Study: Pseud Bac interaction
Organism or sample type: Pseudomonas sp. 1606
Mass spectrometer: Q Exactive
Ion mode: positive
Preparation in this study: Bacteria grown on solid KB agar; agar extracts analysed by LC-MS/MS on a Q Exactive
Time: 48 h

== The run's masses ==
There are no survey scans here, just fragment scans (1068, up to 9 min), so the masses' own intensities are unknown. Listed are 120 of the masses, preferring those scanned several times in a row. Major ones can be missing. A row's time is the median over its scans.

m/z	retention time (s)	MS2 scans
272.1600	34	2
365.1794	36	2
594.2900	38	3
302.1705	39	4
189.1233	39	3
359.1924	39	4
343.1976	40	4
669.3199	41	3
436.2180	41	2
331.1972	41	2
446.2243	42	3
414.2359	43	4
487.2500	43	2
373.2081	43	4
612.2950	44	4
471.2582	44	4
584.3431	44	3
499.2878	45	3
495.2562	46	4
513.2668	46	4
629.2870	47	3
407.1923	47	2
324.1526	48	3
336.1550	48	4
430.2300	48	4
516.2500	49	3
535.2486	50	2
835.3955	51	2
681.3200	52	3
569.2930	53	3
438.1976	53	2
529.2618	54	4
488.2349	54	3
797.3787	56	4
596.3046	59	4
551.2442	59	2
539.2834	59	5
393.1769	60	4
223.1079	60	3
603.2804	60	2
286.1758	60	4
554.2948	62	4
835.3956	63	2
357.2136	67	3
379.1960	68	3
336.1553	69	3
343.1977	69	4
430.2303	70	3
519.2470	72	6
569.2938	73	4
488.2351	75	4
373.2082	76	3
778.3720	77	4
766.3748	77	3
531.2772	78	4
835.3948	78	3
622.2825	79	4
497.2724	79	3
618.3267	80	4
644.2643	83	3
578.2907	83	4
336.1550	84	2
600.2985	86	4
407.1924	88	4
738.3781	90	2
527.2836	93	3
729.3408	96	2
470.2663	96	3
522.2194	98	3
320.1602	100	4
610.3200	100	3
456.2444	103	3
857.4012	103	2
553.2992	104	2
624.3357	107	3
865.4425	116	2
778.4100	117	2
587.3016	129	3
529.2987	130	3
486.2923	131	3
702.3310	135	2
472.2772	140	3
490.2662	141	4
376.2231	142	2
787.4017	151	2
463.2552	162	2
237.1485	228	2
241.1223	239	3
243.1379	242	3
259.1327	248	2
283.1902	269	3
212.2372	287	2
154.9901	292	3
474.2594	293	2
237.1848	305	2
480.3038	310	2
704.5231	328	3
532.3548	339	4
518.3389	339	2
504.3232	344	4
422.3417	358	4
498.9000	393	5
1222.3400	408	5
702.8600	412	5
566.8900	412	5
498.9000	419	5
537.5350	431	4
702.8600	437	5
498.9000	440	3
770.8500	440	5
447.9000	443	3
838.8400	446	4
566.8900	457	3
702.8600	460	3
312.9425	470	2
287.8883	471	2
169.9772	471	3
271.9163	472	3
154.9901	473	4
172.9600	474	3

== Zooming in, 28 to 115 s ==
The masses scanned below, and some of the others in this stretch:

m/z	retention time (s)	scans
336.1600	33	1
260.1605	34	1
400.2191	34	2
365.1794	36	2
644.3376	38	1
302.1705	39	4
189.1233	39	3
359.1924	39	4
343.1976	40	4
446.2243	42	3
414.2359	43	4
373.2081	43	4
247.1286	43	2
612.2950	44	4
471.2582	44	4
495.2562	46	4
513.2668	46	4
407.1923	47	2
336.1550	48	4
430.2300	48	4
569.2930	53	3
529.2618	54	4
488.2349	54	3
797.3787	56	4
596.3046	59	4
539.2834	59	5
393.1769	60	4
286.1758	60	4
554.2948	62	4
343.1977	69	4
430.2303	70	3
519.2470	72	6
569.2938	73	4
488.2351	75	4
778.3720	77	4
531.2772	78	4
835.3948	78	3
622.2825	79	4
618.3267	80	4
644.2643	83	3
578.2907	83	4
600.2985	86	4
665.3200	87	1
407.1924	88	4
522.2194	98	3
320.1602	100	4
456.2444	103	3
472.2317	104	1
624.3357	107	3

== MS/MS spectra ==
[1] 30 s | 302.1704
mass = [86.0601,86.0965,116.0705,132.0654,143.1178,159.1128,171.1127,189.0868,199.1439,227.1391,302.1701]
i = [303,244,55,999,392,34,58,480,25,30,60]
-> Ion C13H24N3O5+, likely [M+H]+ of C13H23N3O5; structure open. Confidence 0.98.
Peak formulas, by exact mass:
86.0601: C4H8NO+
86.0965: C5H12N+
116.0705: C5H10NO2+
132.0654: C5H10NO3+
143.1178: C7H15N2O+
171.1127: C8H15N2O2+
189.0868: C7H13N2O4+
302.1701: C13H24N3O5+ precursor
Ranked candidates for C13H23N3O5 [M+H]+:
CCC(C)C(N)C(=O)NCC(=O)N1CC(O)CC1C(=O)O (in silico) (0.07)
CC(C)CC(N)C(=O)NCC(=O)N1CC(O)CC1C(=O)O (in silico) (0.07)
none of these (0.86)

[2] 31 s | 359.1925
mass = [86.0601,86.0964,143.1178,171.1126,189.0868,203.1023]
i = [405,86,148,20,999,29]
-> Ion C15H27N4O6+, likely [M+H]+ of C15H26N4O6; structure open. Confidence 1.00. Likely class: Carboxylic acids and derivatives.
Peak formulas, by exact mass:
86.0601: C4H8NO+
86.0964: C5H12N+
143.1178: C7H15N2O+
189.0868: C7H13N2O4+
Ranked candidates for C15H26N4O6 [M+H]+:
CC(C)CC(NC(=O)CN)C(=O)N1CC(O)CC1C(=O)NCC(=O)O (in silico) (0.10)
CCC(C)C(NC(=O)CN)C(=O)N1CC(O)CC1C(=O)NCC(=O)O (in silico) (0.04)
none of these (0.86)

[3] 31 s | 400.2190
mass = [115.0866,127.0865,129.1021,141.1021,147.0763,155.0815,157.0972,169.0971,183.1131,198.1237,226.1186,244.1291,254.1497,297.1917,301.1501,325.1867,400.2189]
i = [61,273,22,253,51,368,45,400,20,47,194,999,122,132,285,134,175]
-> Ion C17H30N5O6+, likely [M+H]+ of C17H29N5O6; structure open. Confidence 1.00. Likely class: Polypeptides.
Peak formulas, by exact mass:
115.0866: C5H11N2O+
127.0865: C6H11N2O+
141.1021: C7H13N2O+
147.0763: C5H11N2O3+
155.0815: C7H11N2O2+
157.0972: C7H13N2O2+
169.0971: C8H13N2O2+
198.1237: C9H16N3O2+
226.1186: C10H16N3O3+
244.1291: C10H18N3O4+
254.1497: C12H20N3O3+
297.1917: C14H25N4O3+
301.1501: C12H21N4O5+ loss of C5H9NO
325.1867: C15H25N4O4+ loss of C2H5NO2
400.2189: C17H30N5O6+ precursor
Ranked candidates for C17H29N5O6 [M+H]+:
CC(NC(=O)C1CCCN1C(=O)CNC(=O)C(N)C(C)C)C(=O)NCC(=O)O (in silico) (0.23)
none of these (0.77)

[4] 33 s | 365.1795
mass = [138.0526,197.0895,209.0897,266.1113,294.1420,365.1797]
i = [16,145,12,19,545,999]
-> Ion C15H26N4NaO5+, likely [M+Na]+ of C15H26N4O5; structure open. Confidence 0.98.
Peak formulas, by exact mass:
197.0895: C7H14N2NaO3+
294.1420: C12H21N3NaO4+ loss of C3H5NO
365.1797: C15H26N4NaO5+ precursor
Ranked candidates for C15H26N4O5 [M+Na]+:
CC(NC(=O)C1CCCN1C(=O)CNC(=O)C(N)C(C)C)C(=O)O (in silico) (0.22)
none of these (0.78)

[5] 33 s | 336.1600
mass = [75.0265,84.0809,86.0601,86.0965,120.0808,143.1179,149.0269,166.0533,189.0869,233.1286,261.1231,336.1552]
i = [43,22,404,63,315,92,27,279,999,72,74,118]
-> Fragments with one fitting formula: 143.1179 C7H15N2O+, 120.0808 C8H10N+, 86.0965 C5H12N+, 86.0601 C4H8NO+. Commonly read as 120.0808 (phenylalanine immonium), though other structures fit.

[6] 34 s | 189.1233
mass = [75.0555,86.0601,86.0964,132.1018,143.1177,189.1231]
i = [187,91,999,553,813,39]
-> Ion C8H17N2O3+, likely [M+H]+ of C8H16N2O3; structure open. Confidence 0.97. Likely class: Carboxylic acids and derivatives.
Peak formulas, by exact mass:
75.0555: C2H7N2O+
86.0601: C4H8NO+
86.0964: C5H12N+
132.1018: C6H14NO2+ loss of C2H3NO
143.1177: C7H15N2O+ loss of CH2O2
189.1231: C8H17N2O3+ precursor
Ranked candidates for C8H16N2O3 [M+H]+:
Gly-Ile, CCC(C)C(NC(=O)CN)C(=O)O (0.08)
Gly-Leu, CC(C)CC(NC(=O)CN)C(=O)O (0.08)
none of these (0.84)

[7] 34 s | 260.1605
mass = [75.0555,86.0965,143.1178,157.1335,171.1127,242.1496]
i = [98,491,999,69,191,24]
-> Ion C11H22N3O4+, likely [M+H]+ of C11H21N3O4; structure open. Confidence 0.99.
Peak formulas, by exact mass:
75.0555: C2H7N2O+
86.0965: C5H12N+
143.1178: C7H15N2O+
157.1335: C8H17N2O+
171.1127: C8H15N2O2+ loss of C3H7NO2
Ranked candidates for C11H21N3O4 [M+H]+:
Gly-Ile-Ala, CCC(C)C(NC(=O)CN)C(=O)NC(C)C(=O)O (0.22)
Gly-Leu-Ala, CC(C)CC(NC(=O)CN)C(=O)NC(C)C(=O)O (0.06)
Gly-Ala-Ile, CCC(C)C(NC(=O)C(C)NC(=O)CN)C(=O)O (0.05)
none of these (0.67)

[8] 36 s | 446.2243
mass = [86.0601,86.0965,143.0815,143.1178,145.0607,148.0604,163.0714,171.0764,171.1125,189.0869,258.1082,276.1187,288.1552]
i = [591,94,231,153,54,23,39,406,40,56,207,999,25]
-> Ion C18H32N5O8+, likely [M+H]+ of C18H31N5O8; structure open. Confidence 0.99.
Peak formulas, by exact mass:
86.0601: C4H8NO+
86.0965: C5H12N+
143.0815: C6H11N2O2+
143.1178: C7H15N2O+
145.0607: C5H9N2O3+
171.0764: C7H11N2O3+
189.0869: C7H13N2O4+
258.1082: C10H16N3O5+
276.1187: C10H18N3O6+
Ranked candidates for C18H31N5O8 [M+H]+:
CC(C)CC(NC(=O)CN)C(=O)N1CC(O)CC1C(=O)NCC(=O)NC(CO)C(=O)O (in silico) (0.07)
CCC(C)C(NC(=O)CN)C(=O)N1CC(O)CC1C(=O)NCC(=O)NC(CO)C(=O)O (in silico) (0.04)
none of these (0.89)

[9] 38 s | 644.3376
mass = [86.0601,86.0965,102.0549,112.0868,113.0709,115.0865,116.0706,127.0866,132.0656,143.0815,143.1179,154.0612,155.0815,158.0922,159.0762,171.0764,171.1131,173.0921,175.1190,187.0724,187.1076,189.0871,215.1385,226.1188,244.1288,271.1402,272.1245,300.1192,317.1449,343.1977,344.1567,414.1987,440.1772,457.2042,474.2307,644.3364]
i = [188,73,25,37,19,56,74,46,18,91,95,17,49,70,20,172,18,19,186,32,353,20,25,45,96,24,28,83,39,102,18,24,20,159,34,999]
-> Ion C26H46N9O10+, likely [M+H]+ of C26H45N9O10; structure open. Confidence 0.98.
Peak formulas, by exact mass:
86.0601: C4H8NO+
86.0965: C5H12N+
102.0549: C4H8NO2+
112.0868: C5H10N3+
113.0709: C5H9N2O+
115.0865: C5H11N2O+
116.0706: C5H10NO2+
127.0866: C6H11N2O+
132.0656: C5H10NO3+
143.0815: C6H11N2O2+
143.1179: C7H15N2O+
154.0612: C6H8N3O2+
155.0815: C7H11N2O2+
158.0922: C6H12N3O2+
159.0762: C6H11N2O3+
171.0764: C7H11N2O3+
171.1131: C8H15N2O2+
173.0921: C7H13N2O3+
175.1190: C6H15N4O2+
187.0724: C8H7N6+
187.1076: C8H15N2O3+
189.0871: C7H13N2O4+
215.1385: C10H19N2O3+
226.1188: C10H16N3O3+
244.1288: C10H18N3O4+
271.1402: C11H19N4O4+
272.1245: C11H18N3O5+
300.1192: C12H18N3O6+
343.1977: C15H27N4O5+
414.1987: C17H28N5O7+
440.1772: C18H26N5O8+
457.2042: C18H29N6O8+
474.2307: C18H32N7O8+
644.3364: C26H46N9O10+ precursor
Ranked candidates for C26H45N9O10 [M+H]+:
CC(C)CC(NC(=O)CN)C(=O)N1CC(O)CC1C(=O)NCC(=O)NC(CCC(=O)O)C(=O)NC(CCCN=C(N)N)C(=O)O (0.11)
CCC(C)C(NC(=O)CN)C(=O)N1CC(O)CC1C(=O)NCC(=O)NC(CCC(=O)O)C(=O)NC(CCCNC(=N)N)C(=O)O (in silico) (0.03)
none of these (0.86)

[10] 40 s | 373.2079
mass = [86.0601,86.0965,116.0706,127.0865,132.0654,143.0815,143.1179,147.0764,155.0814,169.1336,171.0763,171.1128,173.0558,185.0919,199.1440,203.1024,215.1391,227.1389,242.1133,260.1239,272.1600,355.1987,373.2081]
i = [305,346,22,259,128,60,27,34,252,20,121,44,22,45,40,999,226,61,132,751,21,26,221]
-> Ion C16H29N4O6+, likely [M+H]+ of C16H28N4O6; structure open. Confidence 1.00. Likely class: Polypeptides.
Peak formulas, by exact mass:
86.0601: C4H8NO+
86.0965: C5H12N+
127.0865: C6H11N2O+
132.0654: C5H10NO3+
143.0815: C6H11N2O2+
155.0814: C7H11N2O2+
171.0763: C7H11N2O3+
171.1128: C8H15N2O2+
185.0919: C8H13N2O3+
203.1024: C8H15N2O4+
215.1391: C10H19N2O3+
227.1389: C11H19N2O3+
242.1133: C10H16N3O4+
260.1239: C10H18N3O5+
373.2081: C16H29N4O6+ precursor
Ranked candidates for C16H28N4O6 [M+H]+:
CCC(C)C(N)C(=O)NCC(=O)N1CCCC1C(=O)NC(CO)C(=O)O (in silico) (0.08)
CC(C)CC(N)C(=O)NCC(=O)N1CCCC1C(=O)NC(CO)C(=O)O (in silico) (0.08)
none of these (0.84)

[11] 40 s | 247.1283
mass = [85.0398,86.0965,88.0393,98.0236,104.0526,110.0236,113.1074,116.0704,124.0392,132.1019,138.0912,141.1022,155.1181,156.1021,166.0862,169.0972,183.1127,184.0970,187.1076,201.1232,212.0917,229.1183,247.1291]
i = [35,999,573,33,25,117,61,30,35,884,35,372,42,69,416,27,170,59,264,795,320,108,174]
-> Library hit: aspartylleucine; C10H18N2O5; [M+H]+; CC(C)CC(NC(=O)C(N)CC(=O)O)C(=O)O. A positional isomer or stereoisomer could give the same spectrum.
Peak formulas, by exact mass:
85.0398: C3H5N2O+
86.0965: C5H12N+
88.0393: C3H6NO2+
98.0236: C4H4NO2+
110.0236: C5H4NO2+
113.1074: C6H13N2+
116.0704: C5H10NO2+
124.0392: C6H6NO2+
132.1019: C6H14NO2+
141.1022: C7H13N2O+
155.1181: C8H15N2O+ loss of C2H4O4
156.1021: C8H14NO2+ loss of C2H5NO3
166.0862: C9H12NO2+
169.0972: C8H13N2O2+ loss of C2H6O3
183.1127: C9H15N2O2+ loss of CH2O2 + H2O
184.0970: C9H14NO3+ loss of CH5NO2
187.1076: C8H15N2O3+ loss of C2H4O2
201.1232: C9H17N2O3+ loss of CH2O2
212.0917: C10H14NO4+ loss of H2O + NH3
229.1183: C10H17N2O4+ loss of H2O
247.1291: C10H19N2O5+ precursor

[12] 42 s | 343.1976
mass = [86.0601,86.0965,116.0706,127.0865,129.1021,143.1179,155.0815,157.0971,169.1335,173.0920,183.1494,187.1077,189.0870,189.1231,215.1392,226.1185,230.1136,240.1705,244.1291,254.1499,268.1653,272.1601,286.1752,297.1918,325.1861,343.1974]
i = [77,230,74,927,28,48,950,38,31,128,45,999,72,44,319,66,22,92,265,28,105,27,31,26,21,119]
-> Appears at about the same time as scan 4, and together they fit one molecule, C15H26N4O5, as [M+Na]+ there and [M+H]+ here. So this ion is probably C15H27N4O5+.
Peak formulas, by exact mass:
86.0601: C4H8NO+
86.0965: C5H12N+
116.0706: C5H10NO2+
127.0865: C6H11N2O+
143.1179: C7H15N2O+
155.0815: C7H11N2O2+
173.0920: C7H13N2O3+
183.1494: C10H19N2O+
187.1077: C8H15N2O3+
189.0870: C7H13N2O4+
189.1231: C8H17N2O3+
215.1392: C10H19N2O3+
226.1185: C10H16N3O3+
240.1705: C12H22N3O2+
244.1291: C10H18N3O4+ loss of C5H9NO
268.1653: C13H22N3O3+ loss of C2H5NO2
343.1974: C15H27N4O5+ precursor

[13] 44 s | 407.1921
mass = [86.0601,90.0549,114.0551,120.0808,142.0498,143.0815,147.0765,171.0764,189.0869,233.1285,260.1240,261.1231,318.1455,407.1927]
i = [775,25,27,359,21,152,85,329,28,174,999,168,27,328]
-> Ion C19H27N4O6+, likely [M+H]+ of C19H26N4O6; structure open. Confidence 1.00.
Peak formulas, by exact mass:
86.0601: C4H8NO+
120.0808: C8H10N+
143.0815: C6H11N2O2+
147.0765: C5H11N2O3+
171.0764: C7H11N2O3+
233.1285: C13H17N2O2+
260.1240: C10H18N3O5+
261.1231: C14H17N2O3+
407.1927: C19H27N4O6+ precursor
Ranked candidates for C19H26N4O6 [M+H]+:
CC(NC(=O)CNC(=O)C1CC(O)CN1C(=O)C(N)Cc1ccccc1)C(=O)O (in silico) (0.20)
none of these (0.80)

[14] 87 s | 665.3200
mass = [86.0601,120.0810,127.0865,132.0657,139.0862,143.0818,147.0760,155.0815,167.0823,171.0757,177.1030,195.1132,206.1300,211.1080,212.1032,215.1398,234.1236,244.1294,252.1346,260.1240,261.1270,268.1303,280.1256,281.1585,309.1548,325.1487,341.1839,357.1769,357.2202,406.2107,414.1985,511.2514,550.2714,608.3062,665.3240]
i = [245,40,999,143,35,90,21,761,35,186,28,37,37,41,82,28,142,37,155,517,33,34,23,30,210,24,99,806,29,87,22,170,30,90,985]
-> Fragments with one fitting formula: 155.0815 C7H11N2O2+, 143.0818 C6H11N2O2+, 132.0657 C5H10NO3+, 127.0865 C6H11N2O+, 86.0601 C4H8NO+.

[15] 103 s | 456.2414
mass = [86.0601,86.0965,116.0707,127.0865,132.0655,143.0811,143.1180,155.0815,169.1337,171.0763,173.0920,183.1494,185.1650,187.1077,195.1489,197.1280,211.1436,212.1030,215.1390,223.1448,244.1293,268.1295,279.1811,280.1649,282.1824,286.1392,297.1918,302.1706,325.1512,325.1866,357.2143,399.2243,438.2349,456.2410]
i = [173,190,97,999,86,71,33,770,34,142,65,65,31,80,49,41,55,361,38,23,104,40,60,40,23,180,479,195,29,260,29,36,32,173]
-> Fragments with one fitting formula: 173.0920 C7H13N2O3+, 171.0763 C7H11N2O3+, 155.0815 C7H11N2O2+, 143.0811 C6H11N2O2+, 132.0655 C5H10NO3+, 127.0865 C6H11N2O+, 116.0707 C5H10NO2+, 86.0965 C5H12N+, 86.0601 C4H8NO+. Commonly read as 86.0965 (leucine or isoleucine immonium), though other structures fit.

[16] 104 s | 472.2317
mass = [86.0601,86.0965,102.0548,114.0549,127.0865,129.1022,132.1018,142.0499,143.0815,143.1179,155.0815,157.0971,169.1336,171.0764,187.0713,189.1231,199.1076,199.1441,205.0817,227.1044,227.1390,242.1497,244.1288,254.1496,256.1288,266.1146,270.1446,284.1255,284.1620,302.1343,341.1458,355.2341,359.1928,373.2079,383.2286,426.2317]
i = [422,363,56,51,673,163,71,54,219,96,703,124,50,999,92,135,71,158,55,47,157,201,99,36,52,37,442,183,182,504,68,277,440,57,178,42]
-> Fragments with one fitting formula: 171.0764 C7H11N2O3+, 157.0971 C7H13N2O2+, 155.0815 C7H11N2O2+, 143.1179 C7H15N2O+, 143.0815 C6H11N2O2+, 142.0499 C6H8NO3+, 132.1018 C6H14NO2+, 129.1022 C6H13N2O+, 127.0865 C6H11N2O+, 114.0549 C5H8NO2+, 102.0548 C4H8NO2+, 86.0965 C5H12N+, 86.0601 C4H8NO+. Commonly read as 86.0965 (leucine or isoleucine immonium), though other structures fit.

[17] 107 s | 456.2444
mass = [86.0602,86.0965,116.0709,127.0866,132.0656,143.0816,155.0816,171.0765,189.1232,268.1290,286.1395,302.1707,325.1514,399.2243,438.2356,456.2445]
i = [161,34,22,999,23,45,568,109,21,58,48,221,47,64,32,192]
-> Ion C20H34N5O7+, likely [M+H]+ of C20H33N5O7; structure open. Confidence 0.94. Likely class: Polypeptides.
Peak formulas, by exact mass:
86.0602: C4H8NO+
127.0866: C6H11N2O+
143.0816: C6H11N2O2+
155.0816: C7H11N2O2+
171.0765: C7H11N2O3+
268.1290: C12H18N3O4+
286.1395: C12H20N3O5+
302.1707: C13H24N3O5+
325.1514: C14H21N4O5+
399.2243: C18H31N4O6+ loss of C2H3NO
456.2445: C20H34N5O7+ precursor

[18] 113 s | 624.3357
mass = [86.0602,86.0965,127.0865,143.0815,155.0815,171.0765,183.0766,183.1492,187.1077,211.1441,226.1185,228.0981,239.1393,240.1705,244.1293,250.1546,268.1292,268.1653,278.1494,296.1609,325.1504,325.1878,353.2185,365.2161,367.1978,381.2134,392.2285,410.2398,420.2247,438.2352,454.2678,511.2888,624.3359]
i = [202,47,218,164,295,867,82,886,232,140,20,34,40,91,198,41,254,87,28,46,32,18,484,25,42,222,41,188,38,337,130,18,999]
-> Ion C28H46N7O9+, likely [M+H]+ of C28H45N7O9; structure open. Confidence 0.96. Likely class: Polypeptides.
Peak formulas, by exact mass:
86.0602: C4H8NO+
86.0965: C5H12N+
127.0865: C6H11N2O+
143.0815: C6H11N2O2+
155.0815: C7H11N2O2+
171.0765: C7H11N2O3+
183.0766: C8H11N2O3+
183.1492: C10H19N2O+
187.1077: C8H15N2O3+
211.1441: C11H19N2O2+
239.1393: C12H19N2O3+
240.1705: C12H22N3O2+
244.1293: C10H18N3O4+
250.1546: C13H20N3O2+
268.1292: C12H18N3O4+
268.1653: C13H22N3O3+
353.2185: C17H29N4O4+
367.1978: C17H27N4O5+
381.2134: C18H29N4O5+
420.2247: C20H30N5O5+
438.2352: C20H32N5O6+
624.3359: C28H46N7O9+ precursor

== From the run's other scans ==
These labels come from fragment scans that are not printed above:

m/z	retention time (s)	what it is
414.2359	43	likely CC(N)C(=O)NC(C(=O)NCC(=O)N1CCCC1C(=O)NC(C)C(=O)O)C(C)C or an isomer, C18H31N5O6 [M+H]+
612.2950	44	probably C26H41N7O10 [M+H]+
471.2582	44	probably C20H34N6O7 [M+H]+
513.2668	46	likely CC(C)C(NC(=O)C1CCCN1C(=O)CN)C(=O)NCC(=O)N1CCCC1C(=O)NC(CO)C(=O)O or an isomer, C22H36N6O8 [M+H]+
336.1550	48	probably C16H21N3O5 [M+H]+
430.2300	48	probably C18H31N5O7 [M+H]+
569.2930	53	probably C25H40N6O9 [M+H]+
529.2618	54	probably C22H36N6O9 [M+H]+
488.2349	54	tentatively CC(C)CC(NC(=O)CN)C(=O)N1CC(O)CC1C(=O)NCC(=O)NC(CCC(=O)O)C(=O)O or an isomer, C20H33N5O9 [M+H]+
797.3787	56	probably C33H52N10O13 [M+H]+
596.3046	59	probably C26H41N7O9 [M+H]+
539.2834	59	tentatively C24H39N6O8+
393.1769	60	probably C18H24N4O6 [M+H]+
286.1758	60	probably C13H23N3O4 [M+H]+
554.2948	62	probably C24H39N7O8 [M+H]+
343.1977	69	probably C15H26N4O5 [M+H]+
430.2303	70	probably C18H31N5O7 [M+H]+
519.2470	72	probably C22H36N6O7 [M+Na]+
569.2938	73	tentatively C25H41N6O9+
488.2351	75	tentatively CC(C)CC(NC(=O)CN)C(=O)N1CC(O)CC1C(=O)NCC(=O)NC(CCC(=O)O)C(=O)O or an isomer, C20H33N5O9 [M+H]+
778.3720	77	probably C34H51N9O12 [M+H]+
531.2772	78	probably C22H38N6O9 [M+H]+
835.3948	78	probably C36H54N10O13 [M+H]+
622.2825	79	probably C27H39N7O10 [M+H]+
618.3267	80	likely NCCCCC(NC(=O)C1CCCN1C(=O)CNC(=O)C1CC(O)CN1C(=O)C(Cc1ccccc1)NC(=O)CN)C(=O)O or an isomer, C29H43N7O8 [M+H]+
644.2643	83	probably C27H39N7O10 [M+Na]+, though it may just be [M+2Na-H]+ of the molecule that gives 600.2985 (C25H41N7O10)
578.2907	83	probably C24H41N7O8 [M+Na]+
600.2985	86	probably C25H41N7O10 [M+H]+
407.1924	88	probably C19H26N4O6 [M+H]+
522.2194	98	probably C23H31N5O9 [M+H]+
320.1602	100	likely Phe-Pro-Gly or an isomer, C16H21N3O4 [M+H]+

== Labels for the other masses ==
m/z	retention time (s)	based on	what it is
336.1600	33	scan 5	unassigned
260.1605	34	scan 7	probably C11H21N3O4 [M+H]+
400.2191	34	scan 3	probably C17H29N5O6 [M+H]+
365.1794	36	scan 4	probably C15H26N4O5 [M+Na]+
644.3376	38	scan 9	probably C26H45N9O10 [M+H]+
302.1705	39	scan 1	probably C13H23N3O5 [M+H]+
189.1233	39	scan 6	probably C8H16N2O3 [M+H]+
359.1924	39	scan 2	probably C15H26N4O6 [M+H]+
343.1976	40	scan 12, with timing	probably [M+H]+ of the molecule that gives 365.1794 (C15H26N4O5)
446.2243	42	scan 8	probably C18H31N5O8 [M+H]+
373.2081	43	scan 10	probably C16H28N4O6 [M+H]+
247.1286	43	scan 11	putatively aspartylleucine or an isomer, C10H18N2O5 [M+H]+
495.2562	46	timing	probably [M+H-H2O]+ of the molecule that gives 513.2668 (C22H36N6O8)
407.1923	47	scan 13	probably C19H26N4O6 [M+H]+
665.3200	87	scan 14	unassigned
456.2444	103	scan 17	probably C20H33N5O7 [M+H]+
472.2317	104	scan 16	unassigned
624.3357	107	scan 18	probably C28H45N7O9 [M+H]+

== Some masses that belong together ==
- At 36 s, 2 masses probably come from one molecule, C15H26N4O5: 365.1794 [M+Na]+ and 343.1976 [M+H]+.
- At 46 s, 2 masses probably come from one molecule, likely CC(C)C(NC(=O)C1CCCN1C(=O)CN)C(=O)NCC(=O)N1CCCC1C(=O)NC(CO)C(=O)O or an isomer (C22H36N6O8): 513.2668 [M+H]+ and 495.2562 [M+H-H2O]+.